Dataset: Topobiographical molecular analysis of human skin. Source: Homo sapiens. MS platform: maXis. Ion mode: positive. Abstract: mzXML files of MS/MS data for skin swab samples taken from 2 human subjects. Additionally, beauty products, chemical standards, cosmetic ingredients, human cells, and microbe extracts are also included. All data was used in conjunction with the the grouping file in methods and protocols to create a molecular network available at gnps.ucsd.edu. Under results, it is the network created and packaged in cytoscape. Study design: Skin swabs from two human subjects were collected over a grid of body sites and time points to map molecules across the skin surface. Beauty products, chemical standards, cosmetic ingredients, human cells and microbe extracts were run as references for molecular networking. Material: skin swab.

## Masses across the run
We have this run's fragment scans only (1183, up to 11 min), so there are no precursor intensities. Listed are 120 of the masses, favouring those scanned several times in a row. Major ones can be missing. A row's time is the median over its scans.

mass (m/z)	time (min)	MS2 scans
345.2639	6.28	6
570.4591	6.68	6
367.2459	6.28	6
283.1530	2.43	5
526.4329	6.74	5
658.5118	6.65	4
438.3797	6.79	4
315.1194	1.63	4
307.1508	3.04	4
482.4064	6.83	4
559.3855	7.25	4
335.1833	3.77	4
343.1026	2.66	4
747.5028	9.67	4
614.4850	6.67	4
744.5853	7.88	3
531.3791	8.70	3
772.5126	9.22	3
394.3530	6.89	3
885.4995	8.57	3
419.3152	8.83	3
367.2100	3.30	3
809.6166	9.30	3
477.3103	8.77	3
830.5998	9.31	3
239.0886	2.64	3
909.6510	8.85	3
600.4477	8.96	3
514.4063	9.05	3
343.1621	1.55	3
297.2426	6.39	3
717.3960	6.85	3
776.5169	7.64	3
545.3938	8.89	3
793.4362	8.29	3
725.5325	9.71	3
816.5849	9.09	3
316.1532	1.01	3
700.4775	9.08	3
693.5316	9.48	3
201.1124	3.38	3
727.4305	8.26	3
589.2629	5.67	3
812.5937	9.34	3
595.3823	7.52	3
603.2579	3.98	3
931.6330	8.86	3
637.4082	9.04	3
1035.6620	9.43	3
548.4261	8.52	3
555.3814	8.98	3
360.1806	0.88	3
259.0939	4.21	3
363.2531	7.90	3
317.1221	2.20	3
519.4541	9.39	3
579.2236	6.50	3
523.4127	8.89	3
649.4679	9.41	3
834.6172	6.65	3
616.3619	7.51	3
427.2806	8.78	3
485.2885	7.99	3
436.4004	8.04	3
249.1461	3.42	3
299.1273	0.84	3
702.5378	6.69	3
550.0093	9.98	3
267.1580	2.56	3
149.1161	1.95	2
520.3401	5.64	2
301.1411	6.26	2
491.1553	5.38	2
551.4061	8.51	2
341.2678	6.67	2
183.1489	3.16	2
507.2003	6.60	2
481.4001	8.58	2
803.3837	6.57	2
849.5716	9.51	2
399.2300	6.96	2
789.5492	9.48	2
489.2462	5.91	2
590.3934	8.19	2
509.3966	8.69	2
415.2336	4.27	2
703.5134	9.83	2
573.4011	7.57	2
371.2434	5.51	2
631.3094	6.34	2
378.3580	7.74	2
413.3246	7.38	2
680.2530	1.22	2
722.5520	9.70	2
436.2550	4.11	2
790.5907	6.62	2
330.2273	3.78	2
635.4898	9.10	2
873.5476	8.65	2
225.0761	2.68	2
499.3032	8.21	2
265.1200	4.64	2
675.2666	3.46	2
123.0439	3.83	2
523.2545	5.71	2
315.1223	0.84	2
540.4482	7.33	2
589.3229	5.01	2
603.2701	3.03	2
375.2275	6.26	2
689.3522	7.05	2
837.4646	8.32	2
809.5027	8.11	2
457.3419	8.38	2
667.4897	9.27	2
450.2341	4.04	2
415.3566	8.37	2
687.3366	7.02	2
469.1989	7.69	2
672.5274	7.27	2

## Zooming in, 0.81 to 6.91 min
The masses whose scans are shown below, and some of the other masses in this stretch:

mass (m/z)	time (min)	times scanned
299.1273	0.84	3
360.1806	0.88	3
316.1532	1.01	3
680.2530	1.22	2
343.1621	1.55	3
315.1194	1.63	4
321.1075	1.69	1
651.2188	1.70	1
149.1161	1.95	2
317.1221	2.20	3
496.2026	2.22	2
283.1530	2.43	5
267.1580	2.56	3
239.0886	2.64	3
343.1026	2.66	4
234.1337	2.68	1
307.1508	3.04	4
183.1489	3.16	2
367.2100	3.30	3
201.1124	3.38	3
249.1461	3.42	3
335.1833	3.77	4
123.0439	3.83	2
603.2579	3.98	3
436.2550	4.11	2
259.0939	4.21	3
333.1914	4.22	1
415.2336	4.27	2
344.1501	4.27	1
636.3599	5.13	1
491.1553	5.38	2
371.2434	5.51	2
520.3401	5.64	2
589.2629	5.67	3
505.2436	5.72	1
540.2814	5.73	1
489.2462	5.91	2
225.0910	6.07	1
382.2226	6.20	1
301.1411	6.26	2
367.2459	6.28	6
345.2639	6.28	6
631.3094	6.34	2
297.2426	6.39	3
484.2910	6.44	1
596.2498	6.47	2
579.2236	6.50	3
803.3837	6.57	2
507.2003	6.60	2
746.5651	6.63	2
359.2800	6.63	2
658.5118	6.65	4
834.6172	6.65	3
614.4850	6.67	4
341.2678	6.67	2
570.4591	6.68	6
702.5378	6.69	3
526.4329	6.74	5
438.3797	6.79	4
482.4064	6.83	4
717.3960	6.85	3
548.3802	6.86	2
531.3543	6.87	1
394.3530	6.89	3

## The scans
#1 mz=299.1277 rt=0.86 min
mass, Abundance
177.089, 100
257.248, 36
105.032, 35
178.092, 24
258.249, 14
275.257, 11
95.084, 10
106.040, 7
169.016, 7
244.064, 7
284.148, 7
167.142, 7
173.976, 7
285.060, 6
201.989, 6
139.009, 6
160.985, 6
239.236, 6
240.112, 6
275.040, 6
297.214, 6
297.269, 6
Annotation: Ion C18H19O4+, likely [M+H]+ of C18H18O4; structure open.
Ranked candidates for C18H18O4 [M+H]+: 4-benzoyloxybutyl benzoate, O=C(OCCCCOC(=O)c1ccccc1)c1ccccc1 0.17; 3-benzoyloxybutyl benzoate, CC(CCOC(=O)c1ccccc1)OC(=O)c1ccccc1 0.09; 3-benzoyloxybutan-2-yl benzoate, CC(OC(=O)c1ccccc1)C(C)OC(=O)c1ccccc1 0.05; 2-benzoyloxybutyl benzoate, CCC(COC(=O)c1ccccc1)OC(=O)c1ccccc1 0.05; something else 0.64
Peaks: 95.084 = C7H11+; 105.032 = C7H5O+ loss of C11H14O3; 177.089 = C11H13O2+ loss of C7H6O2

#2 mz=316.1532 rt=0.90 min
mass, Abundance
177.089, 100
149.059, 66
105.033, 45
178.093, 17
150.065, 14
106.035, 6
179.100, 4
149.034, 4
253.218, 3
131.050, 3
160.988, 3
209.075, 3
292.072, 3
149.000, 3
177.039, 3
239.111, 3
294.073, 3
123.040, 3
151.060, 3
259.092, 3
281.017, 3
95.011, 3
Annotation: Best ion formula, uncertain: C18H22NO4+. A better scan would help confirm this.
Peaks: 105.033 = C7H5O+; 149.059 = C9H9O2+ loss of C9H13NO2; 177.089 = C11H13O2+ loss of C7H9NO2

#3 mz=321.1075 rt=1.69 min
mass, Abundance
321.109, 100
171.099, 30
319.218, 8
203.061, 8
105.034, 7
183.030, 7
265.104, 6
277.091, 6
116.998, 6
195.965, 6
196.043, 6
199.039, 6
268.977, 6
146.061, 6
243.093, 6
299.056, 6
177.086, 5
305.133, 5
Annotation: Best ion formula, uncertain: C18H18NaO4+. Another ion of the same compound would help confirm this.

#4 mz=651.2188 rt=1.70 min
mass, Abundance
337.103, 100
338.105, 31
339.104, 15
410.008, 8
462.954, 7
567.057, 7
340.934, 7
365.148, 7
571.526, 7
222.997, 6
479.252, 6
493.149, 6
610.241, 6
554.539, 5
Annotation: Composition C36H36NaO10+; not identified further.

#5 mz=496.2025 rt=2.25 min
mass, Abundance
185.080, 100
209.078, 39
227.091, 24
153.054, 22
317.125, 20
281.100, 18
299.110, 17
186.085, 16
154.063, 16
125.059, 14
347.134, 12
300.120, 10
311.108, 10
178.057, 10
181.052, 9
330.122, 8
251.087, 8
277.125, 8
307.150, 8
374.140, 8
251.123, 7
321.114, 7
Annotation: Composition C20H34NO13+; not identified further.
Peaks: 125.059 = C7H9O2+; 153.054 = C8H9O3+; 154.063 = C11H8N+; 185.080 = C9H13O4+; 209.078 = C11H13O4+; 227.091 = C11H15O5+; 251.087 = C13H15O5+; 277.125 = C12H21O7+; 299.110 = C14H19O7+ loss of C6H15NO6; 300.120 = C17H18NO4+; 307.150 = C17H23O5+; 321.114 = C13H21O9+ loss of C7H13NO4; 347.134 = C15H23O9+ loss of C5H11NO4; 374.140 = C16H24NO9+ loss of C4H10O4

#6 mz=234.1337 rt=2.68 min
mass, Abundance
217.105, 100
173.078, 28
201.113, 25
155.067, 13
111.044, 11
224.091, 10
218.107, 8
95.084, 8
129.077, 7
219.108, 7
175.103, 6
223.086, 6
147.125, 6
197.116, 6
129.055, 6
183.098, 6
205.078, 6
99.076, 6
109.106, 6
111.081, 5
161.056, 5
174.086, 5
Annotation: Composition C10H20NO5+; not identified further.
Peaks: 95.084 = C7H11+ loss of C3H9NO5; 111.044 = C6H7O2+; 111.081 = C7H11O+ loss of C3H9NO4; 129.055 = C6H9O3+ loss of C4H11NO2; 173.078 = C8H13O4+ loss of C2H7NO; 217.105 = C10H17O5+ loss of NH3

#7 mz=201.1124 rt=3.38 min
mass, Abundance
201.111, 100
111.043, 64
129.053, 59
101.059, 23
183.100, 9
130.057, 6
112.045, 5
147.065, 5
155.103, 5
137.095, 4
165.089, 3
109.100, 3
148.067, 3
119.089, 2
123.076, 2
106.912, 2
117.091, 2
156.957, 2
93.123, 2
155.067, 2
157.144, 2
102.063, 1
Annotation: Composition C10H17O4+; not identified further.
Ranked candidates: 1,6-dioxacyclododecane-7,12-dione, O=C1CCCCC(=O)OCCCCO1 as [M+H]+ 0.39; 2-methyl-1,5-dioxacycloundecane-6,11-dione, CC1CCOC(=O)CCCCC(=O)O1 as [M+H]+ 0.07; 6-(2-hydroxybutoxy)-6-oxohexanoic acid, CCC(O)COC(=O)CCCCC(=O)O as [M+H-H2O]+ 0.06; 3-methyl-1,5-dioxacycloundecane-6,11-dione, CC1COC(=O)CCCCC(=O)OC1 as [M+H]+ 0.05; 2,3-dimethyl-1,4-dioxecane-5,10-dione, CC1OC(=O)CCCCC(=O)OC1C as [M+H]+ 0.04; something else 0.39
Peaks: 101.059 = C5H9O2+ loss of C5H8O2; 109.100 = C8H13+ loss of C2H4O4; 111.043 = C6H7O2+ loss of C4H10O2; 129.053 = C6H9O3+ loss of C4H8O; 137.095 = C9H13O+ loss of CH2O2 + H2O; 147.065 = C6H11O4+ loss of C4H6; 165.089 = C10H13O2+ loss of 2 H2O; 183.100 = C10H15O3+ loss of H2O; 201.111 = C10H17O4+ precursor

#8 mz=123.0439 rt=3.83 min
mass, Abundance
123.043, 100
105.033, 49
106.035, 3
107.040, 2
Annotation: Ion C7H7O2+, likely [M+H]+ of C7H6O2; structure open.
Peaks: 105.033 = C7H5O+ loss of H2O; 123.043 = C7H7O2+ precursor

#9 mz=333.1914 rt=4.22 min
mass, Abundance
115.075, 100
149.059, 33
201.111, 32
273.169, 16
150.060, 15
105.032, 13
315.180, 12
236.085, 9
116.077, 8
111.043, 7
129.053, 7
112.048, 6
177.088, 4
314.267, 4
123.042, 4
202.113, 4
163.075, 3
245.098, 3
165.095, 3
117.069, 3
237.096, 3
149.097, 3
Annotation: Ion C16H29O7+, likely [M+H]+ of C16H28O7; structure open.
Peaks: 105.032 = C7H5O+; 111.043 = C6H7O2+; 115.075 = C6H11O2+; 129.053 = C6H9O3+; 149.059 = C9H9O2+; 201.111 = C10H17O4+ loss of C6H12O3; 273.169 = C14H25O5+ loss of C2H4O2; 315.180 = C16H27O6+ loss of H2O

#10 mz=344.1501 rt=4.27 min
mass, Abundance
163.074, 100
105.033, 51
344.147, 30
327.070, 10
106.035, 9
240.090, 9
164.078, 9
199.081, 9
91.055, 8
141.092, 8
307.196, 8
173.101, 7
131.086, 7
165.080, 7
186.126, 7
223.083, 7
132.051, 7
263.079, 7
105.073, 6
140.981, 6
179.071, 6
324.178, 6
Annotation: Composition C19H22NO5+; not identified further.
Peaks: 91.055 = C7H7+; 105.033 = C7H5O+; 131.086 = C10H11+; 141.092 = C8H13O2+; 163.074 = C10H11O2+ loss of C9H11NO3; 179.071 = C10H11O3+ loss of C9H11NO2; 186.126 = C13H16N+ loss of C6H6O5; 344.147 = C19H22NO5+ precursor

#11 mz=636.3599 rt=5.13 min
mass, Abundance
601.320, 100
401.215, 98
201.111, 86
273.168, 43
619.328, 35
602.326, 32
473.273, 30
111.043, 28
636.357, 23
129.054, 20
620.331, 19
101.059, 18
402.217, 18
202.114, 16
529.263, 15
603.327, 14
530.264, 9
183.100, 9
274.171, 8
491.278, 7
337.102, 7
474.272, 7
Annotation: Ion C30H54NO13+, likely [M+NH4]+ of C30H50O13; structure open.
Ranked candidates for C30H50O13 [M+NH4]+: O=C(O)CCCCC(=O)OCCCCOC(=O)CCCCC(=O)OCCCCOC(=O)CCCCC(=O)OCCCCO (in silico) 0.10; something else 0.90
Peaks: 101.059 = C5H9O2+; 111.043 = C6H7O2+; 129.054 = C6H9O3+; 183.100 = C10H15O3+; 201.111 = C10H17O4+; 273.168 = C14H25O5+; 401.215 = C20H33O8+; 473.273 = C24H41O9+ loss of C6H13NO4; 474.272 = C23H40NO9+ loss of C7H14O4; 491.278 = C24H43O10+ loss of C6H11NO3; 601.320 = C30H49O12+ loss of H2O + NH3; 619.328 = C30H51O13+ loss of NH3; 620.331 = C29H50NO13+ loss of CH4; 636.357 = C30H54NO13+ precursor

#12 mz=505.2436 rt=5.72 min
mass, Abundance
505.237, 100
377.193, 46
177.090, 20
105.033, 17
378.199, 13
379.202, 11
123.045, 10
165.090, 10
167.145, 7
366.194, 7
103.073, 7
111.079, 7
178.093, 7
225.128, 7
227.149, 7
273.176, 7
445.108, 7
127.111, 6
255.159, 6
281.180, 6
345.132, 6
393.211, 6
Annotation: Best ion formula, uncertain: C27H37O9+. Another ion of the same compound would help confirm this.
Peaks: 103.073 = C5H11O2+; 105.033 = C7H5O+; 111.079 = C7H11O+; 123.045 = C7H7O2+; 127.111 = C8H15O+; 165.090 = C10H13O2+; 177.090 = C11H13O2+; 225.128 = C16H17O+; 255.159 = C14H23O4+; 345.132 = C19H21O6+ loss of C8H16O3; 377.193 = C21H29O6+ loss of C6H8O3; 505.237 = C27H37O9+ precursor

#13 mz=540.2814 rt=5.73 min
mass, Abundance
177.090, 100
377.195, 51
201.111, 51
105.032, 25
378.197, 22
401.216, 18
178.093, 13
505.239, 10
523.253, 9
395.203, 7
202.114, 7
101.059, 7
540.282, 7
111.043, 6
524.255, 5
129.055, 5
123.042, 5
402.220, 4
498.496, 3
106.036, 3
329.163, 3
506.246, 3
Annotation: Ion C27H42NO10+, likely [M+NH4]+ of C27H38O10; structure open.
Peaks: 101.059 = C5H9O2+; 105.032 = C7H5O+; 111.043 = C6H7O2+; 123.042 = C7H7O2+; 129.055 = C6H9O3+; 177.090 = C11H13O2+; 201.111 = C10H17O4+; 377.195 = C21H29O6+ loss of C6H13NO4; 395.203 = C21H31O7+ loss of C6H11NO3; 401.216 = C20H33O8+ loss of C7H9NO2; 505.239 = C27H37O9+ loss of H2O + NH3; 523.253 = C27H39O10+ loss of NH3; 540.282 = C27H42NO10+ precursor

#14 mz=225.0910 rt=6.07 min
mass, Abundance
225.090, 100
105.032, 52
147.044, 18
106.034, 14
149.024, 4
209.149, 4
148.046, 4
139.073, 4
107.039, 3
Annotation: [M+H]+ of C15H12O2, probably Dibenzoylmethane, O=C(CC(=O)c1ccccc1)c1ccccc1.
Ranked candidates for C15H12O2 [M+H]+: Dibenzoylmethane, O=C(CC(=O)c1ccccc1)c1ccccc1 0.73; something else 0.27
Peaks: 105.032 = C7H5O+ benzoyl; 147.044 = C9H7O2+ from *C(=O)CC(=O)c1ccccc1; 225.090 = C15H13O2+ precursor

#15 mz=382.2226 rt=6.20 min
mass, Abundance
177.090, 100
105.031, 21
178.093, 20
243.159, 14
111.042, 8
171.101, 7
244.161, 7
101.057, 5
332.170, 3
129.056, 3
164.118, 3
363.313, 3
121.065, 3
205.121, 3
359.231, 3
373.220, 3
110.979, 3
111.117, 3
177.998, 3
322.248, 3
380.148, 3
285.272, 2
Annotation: Ion C20H32NO6+, likely [M+NH4]+ of C20H28O6; structure open. Class: Benzene and substituted derivatives.
Peaks: 105.031 = C7H5O+; 111.042 = C6H7O2+; 171.101 = C9H15O3+; 177.090 = C11H13O2+; 243.159 = C13H23O4+ loss of C7H9NO2

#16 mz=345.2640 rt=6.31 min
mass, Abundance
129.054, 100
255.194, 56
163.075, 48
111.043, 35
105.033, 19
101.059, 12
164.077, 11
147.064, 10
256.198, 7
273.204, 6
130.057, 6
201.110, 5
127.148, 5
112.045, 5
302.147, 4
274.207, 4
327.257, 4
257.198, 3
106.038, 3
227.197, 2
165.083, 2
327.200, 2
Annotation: Tentatively 1-O-decyl 6-O-(2-methoxyethyl) hexanedioate, CCCCCCCCCCOC(=O)CCCCC(=O)OCCOC or a related isomer (C19H36O5, [M+H]+).
Peaks: 101.059 = C5H9O2+; 105.033 = C7H5O+; 111.043 = C6H7O2+; 127.148 = C9H19+; 129.054 = C6H9O3+; 147.064 = C6H11O4+ loss of C13H26O; 163.075 = C10H11O2+; 201.110 = C10H17O4+ loss of C9H20O; 255.194 = C15H27O3+ loss of C4H10O2; 273.204 = C15H29O4+ loss of C4H8O

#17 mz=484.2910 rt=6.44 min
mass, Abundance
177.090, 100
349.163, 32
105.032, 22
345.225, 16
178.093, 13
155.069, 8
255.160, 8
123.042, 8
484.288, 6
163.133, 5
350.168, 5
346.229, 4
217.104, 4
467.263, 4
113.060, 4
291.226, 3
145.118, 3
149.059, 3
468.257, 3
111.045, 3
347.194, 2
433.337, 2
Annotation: Ion C25H42NO8+, likely [M+NH4]+ of C25H38O8; structure open.
Peaks: 105.032 = C7H5O+; 123.042 = C7H7O2+; 155.069 = C8H11O3+; 163.133 = C8H19O3+; 177.090 = C11H13O2+; 255.160 = C14H23O4+; 345.225 = C18H33O6+ loss of C7H9NO2; 484.288 = C25H42NO8+ precursor

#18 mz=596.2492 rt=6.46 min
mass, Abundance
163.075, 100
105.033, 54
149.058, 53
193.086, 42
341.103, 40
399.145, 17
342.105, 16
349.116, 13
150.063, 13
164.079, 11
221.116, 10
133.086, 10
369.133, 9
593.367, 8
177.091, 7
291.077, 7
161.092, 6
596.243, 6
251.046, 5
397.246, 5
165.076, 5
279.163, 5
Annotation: Composition C32H38NO10+; not identified further.
Peaks: 105.033 = C7H5O+; 133.086 = C6H13O3+; 149.058 = C9H9O2+; 163.075 = C10H11O2+; 165.076 = C6H13O5+; 177.091 = C11H13O2+; 193.086 = C11H13O3+; 221.116 = C13H17O3+; 369.133 = C21H21O6+; 397.246 = C29H33O+ loss of C3H5NO9; 596.243 = C32H38NO10+ precursor

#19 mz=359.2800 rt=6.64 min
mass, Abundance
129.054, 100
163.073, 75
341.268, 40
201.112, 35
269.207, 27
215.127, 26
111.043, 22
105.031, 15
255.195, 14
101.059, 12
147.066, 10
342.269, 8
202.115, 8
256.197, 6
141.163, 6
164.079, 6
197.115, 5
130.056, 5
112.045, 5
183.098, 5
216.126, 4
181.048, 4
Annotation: Ion C20H39O5+, likely [M+H]+ of C20H38O5; structure open.
Peaks: 101.059 = C5H9O2+; 105.031 = C7H5O+; 111.043 = C6H7O2+; 129.054 = C6H9O3+; 141.163 = C10H21+; 147.066 = C6H11O4+; 163.073 = C10H11O2+; 197.115 = C11H17O3+; 201.112 = C10H17O4+ loss of C10H22O; 215.127 = C11H19O4+ loss of C9H20O; 255.195 = C15H27O3+ loss of C5H12O2; 269.207 = C16H29O3+ loss of C4H10O2; 341.268 = C20H37O4+ loss of H2O

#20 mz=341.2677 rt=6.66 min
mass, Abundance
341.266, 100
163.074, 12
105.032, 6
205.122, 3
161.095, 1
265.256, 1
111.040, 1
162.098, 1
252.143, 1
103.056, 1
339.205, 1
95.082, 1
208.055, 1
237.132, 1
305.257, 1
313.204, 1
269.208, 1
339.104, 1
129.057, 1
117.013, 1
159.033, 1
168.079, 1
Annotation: Comes out with scan 19, and together they fit one molecule, C20H38O5, as [M+H]+ there and [M+H-H2O]+ here. That would make the ion C20H37O4+.
Peaks: 103.056 = C8H7+; 105.032 = C7H5O+; 161.095 = C11H13O+; 163.074 = C10H11O2+; 269.208 = C16H29O3+ loss of C4H8O; 341.266 = C20H37O4+ precursor

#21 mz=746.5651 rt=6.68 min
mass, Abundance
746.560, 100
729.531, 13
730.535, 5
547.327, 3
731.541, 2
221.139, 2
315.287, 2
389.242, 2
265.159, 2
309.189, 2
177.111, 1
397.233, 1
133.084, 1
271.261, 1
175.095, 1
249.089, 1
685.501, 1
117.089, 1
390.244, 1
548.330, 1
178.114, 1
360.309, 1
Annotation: Composition C37H80NO13+; not identified further. Class: Organooxygen compounds.
Peaks: 117.089 = C6H13O2+; 133.084 = C6H13O3+; 175.095 = C8H15O4+; 177.111 = C8H17O4+; 221.139 = C10H21O5+; 249.089 = C17H13O2+; 265.159 = C19H21O+; 271.261 = C17H35O2+; 309.189 = C14H29O7+; 315.287 = C19H39O3+; 360.309 = C20H42NO4+; 389.242 = C27H33O2+; 397.233 = C25H33O4+; 547.327 = C24H51O13+ loss of C13H29N; 685.501 = C35H73O12+ loss of C2H7NO; 729.531 = C37H77O13+ loss of NH3; 746.560 = C37H80NO13+ precursor

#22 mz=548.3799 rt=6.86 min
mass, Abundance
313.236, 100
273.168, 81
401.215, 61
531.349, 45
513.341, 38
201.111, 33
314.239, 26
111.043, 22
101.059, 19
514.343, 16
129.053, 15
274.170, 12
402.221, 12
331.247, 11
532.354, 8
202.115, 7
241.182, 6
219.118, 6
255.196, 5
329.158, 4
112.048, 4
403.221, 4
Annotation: Ion C28H54NO9+, likely [M+NH4]+ of C28H50O9; structure open.
Peaks: 101.059 = C5H9O2+; 111.043 = C6H7O2+; 129.053 = C6H9O3+; 201.111 = C10H17O4+; 255.196 = C15H27O3+; 273.168 = C14H25O5+; 313.236 = C18H33O4+; 331.247 = C18H35O5+; 513.341 = C28H49O8+ loss of H2O + NH3; 531.349 = C28H51O9+ loss of NH3

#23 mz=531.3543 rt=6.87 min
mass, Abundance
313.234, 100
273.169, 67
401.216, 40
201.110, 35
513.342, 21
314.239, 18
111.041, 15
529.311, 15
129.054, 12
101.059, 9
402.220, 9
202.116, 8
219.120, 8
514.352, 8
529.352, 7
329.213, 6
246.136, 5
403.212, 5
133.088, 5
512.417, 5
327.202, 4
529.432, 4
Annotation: Elutes with scan 22, and the two masses fit one molecule, C28H50O9, as [M+NH4]+ there and [M+H]+ here. So this ion is probably C28H51O9+.
Peaks: 101.059 = C5H9O2+; 129.054 = C6H9O3+; 201.110 = C10H17O4+; 219.120 = C10H19O5+; 273.169 = C14H25O5+; 313.234 = C18H33O4+; 327.202 = C14H31O8+; 401.216 = C20H33O8+ loss of C8H18O; 513.342 = C28H49O8+ loss of H2O

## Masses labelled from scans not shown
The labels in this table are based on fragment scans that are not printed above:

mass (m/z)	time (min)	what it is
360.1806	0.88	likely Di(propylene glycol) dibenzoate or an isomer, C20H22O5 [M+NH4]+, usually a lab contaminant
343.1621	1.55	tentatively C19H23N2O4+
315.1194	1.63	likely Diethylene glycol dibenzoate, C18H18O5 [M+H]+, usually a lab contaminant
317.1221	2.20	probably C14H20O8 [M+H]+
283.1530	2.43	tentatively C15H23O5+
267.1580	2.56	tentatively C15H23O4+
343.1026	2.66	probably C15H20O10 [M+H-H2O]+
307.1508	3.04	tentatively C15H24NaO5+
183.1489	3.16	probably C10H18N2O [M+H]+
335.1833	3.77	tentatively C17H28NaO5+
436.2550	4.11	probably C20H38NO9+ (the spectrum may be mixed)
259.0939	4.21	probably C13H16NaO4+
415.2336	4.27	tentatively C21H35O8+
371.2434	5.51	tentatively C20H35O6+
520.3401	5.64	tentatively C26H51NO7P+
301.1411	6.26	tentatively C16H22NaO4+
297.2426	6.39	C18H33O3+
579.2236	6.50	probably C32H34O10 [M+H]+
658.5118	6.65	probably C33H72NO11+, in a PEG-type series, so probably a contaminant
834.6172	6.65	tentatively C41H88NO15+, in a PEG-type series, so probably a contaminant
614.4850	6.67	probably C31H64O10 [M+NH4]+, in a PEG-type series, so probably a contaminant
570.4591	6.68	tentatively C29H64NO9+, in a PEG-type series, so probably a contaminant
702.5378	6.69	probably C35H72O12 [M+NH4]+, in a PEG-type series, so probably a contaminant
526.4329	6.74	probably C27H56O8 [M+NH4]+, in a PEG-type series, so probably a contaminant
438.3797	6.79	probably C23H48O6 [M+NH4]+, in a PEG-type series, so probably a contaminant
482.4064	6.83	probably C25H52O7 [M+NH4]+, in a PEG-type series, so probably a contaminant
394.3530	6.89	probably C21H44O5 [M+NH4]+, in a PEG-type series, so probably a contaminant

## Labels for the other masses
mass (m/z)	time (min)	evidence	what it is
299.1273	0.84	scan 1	probably C18H18O4 [M+H]+
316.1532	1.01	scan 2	tentatively C18H22NO4+
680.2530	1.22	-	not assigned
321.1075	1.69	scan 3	tentatively C18H18NaO4+
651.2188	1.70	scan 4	C36H36NaO10+
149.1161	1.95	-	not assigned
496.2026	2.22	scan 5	C20H34NO13+
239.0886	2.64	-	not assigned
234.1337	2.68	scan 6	C10H20NO5+
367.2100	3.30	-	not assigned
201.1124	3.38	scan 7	C10H17O4+
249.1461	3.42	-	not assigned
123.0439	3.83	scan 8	probably C7H6O2 [M+H]+
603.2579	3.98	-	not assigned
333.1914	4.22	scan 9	probably C16H28O7 [M+H]+
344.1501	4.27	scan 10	C19H22NO5+
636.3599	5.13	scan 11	probably C30H50O13 [M+NH4]+
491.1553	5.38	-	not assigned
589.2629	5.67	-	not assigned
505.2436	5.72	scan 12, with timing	probably [M+H-H2O]+ of the molecule that gives 540.2814 (C27H38O10)
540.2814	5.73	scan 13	probably C27H38O10 [M+NH4]+
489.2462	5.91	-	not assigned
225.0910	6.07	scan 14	likely Dibenzoylmethane, C15H12O2 [M+H]+
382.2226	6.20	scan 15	probably C20H28O6 [M+NH4]+
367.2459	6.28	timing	probably [M+Na]+ of the molecule that gives 345.2639 (tentatively 1-O-decyl 6-O-(2-methoxyethyl) hexanedioate or an isomer), usually a lab contaminant
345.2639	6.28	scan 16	tentatively 1-O-decyl 6-O-(2-methoxyethyl) hexanedioate or an isomer, C19H36O5 [M+H]+, usually a lab contaminant
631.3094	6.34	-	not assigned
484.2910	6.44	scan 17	probably C25H38O8 [M+NH4]+
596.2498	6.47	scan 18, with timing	probably [M+NH4]+ of the molecule that gives 579.2236 (C32H34O10)
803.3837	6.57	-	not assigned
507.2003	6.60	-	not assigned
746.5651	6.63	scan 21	C37H80NO13+, in a PEG-type series, so probably a contaminant
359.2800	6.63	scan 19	probably C20H38O5 [M+H]+
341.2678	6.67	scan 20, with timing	probably [M+H-H2O]+ of the molecule that gives 359.2800 (C20H38O5)
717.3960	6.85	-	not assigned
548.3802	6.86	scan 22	probably C28H50O9 [M+NH4]+
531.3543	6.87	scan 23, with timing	probably [M+H]+ of the molecule that gives 548.3802 (C28H50O9)

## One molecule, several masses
- At 5.73 min, 2 masses probably come from one molecule, C27H38O10: 540.2814 [M+NH4]+ and 505.2436 [M+H-H2O]+.
- At 6.28 min, 2 masses probably come from one molecule, tentatively 1-O-decyl 6-O-(2-methoxyethyl) hexanedioate or an isomer (C19H36O5), usually a lab contaminant: 345.2639 [M+H]+ and 367.2459 [M+Na]+.
- At 6.50 min, 2 masses probably come from one molecule, C32H34O10: 579.2236 [M+H]+ and 596.2498 [M+NH4]+.
- At 6.63 min, 2 masses probably come from one molecule, C20H38O5: 359.2800 [M+H]+ and 341.2678 [M+H-H2O]+.
- At 6.86 min, 2 masses probably come from one molecule, C28H50O9: 548.3802 [M+NH4]+ and 531.3543 [M+H]+.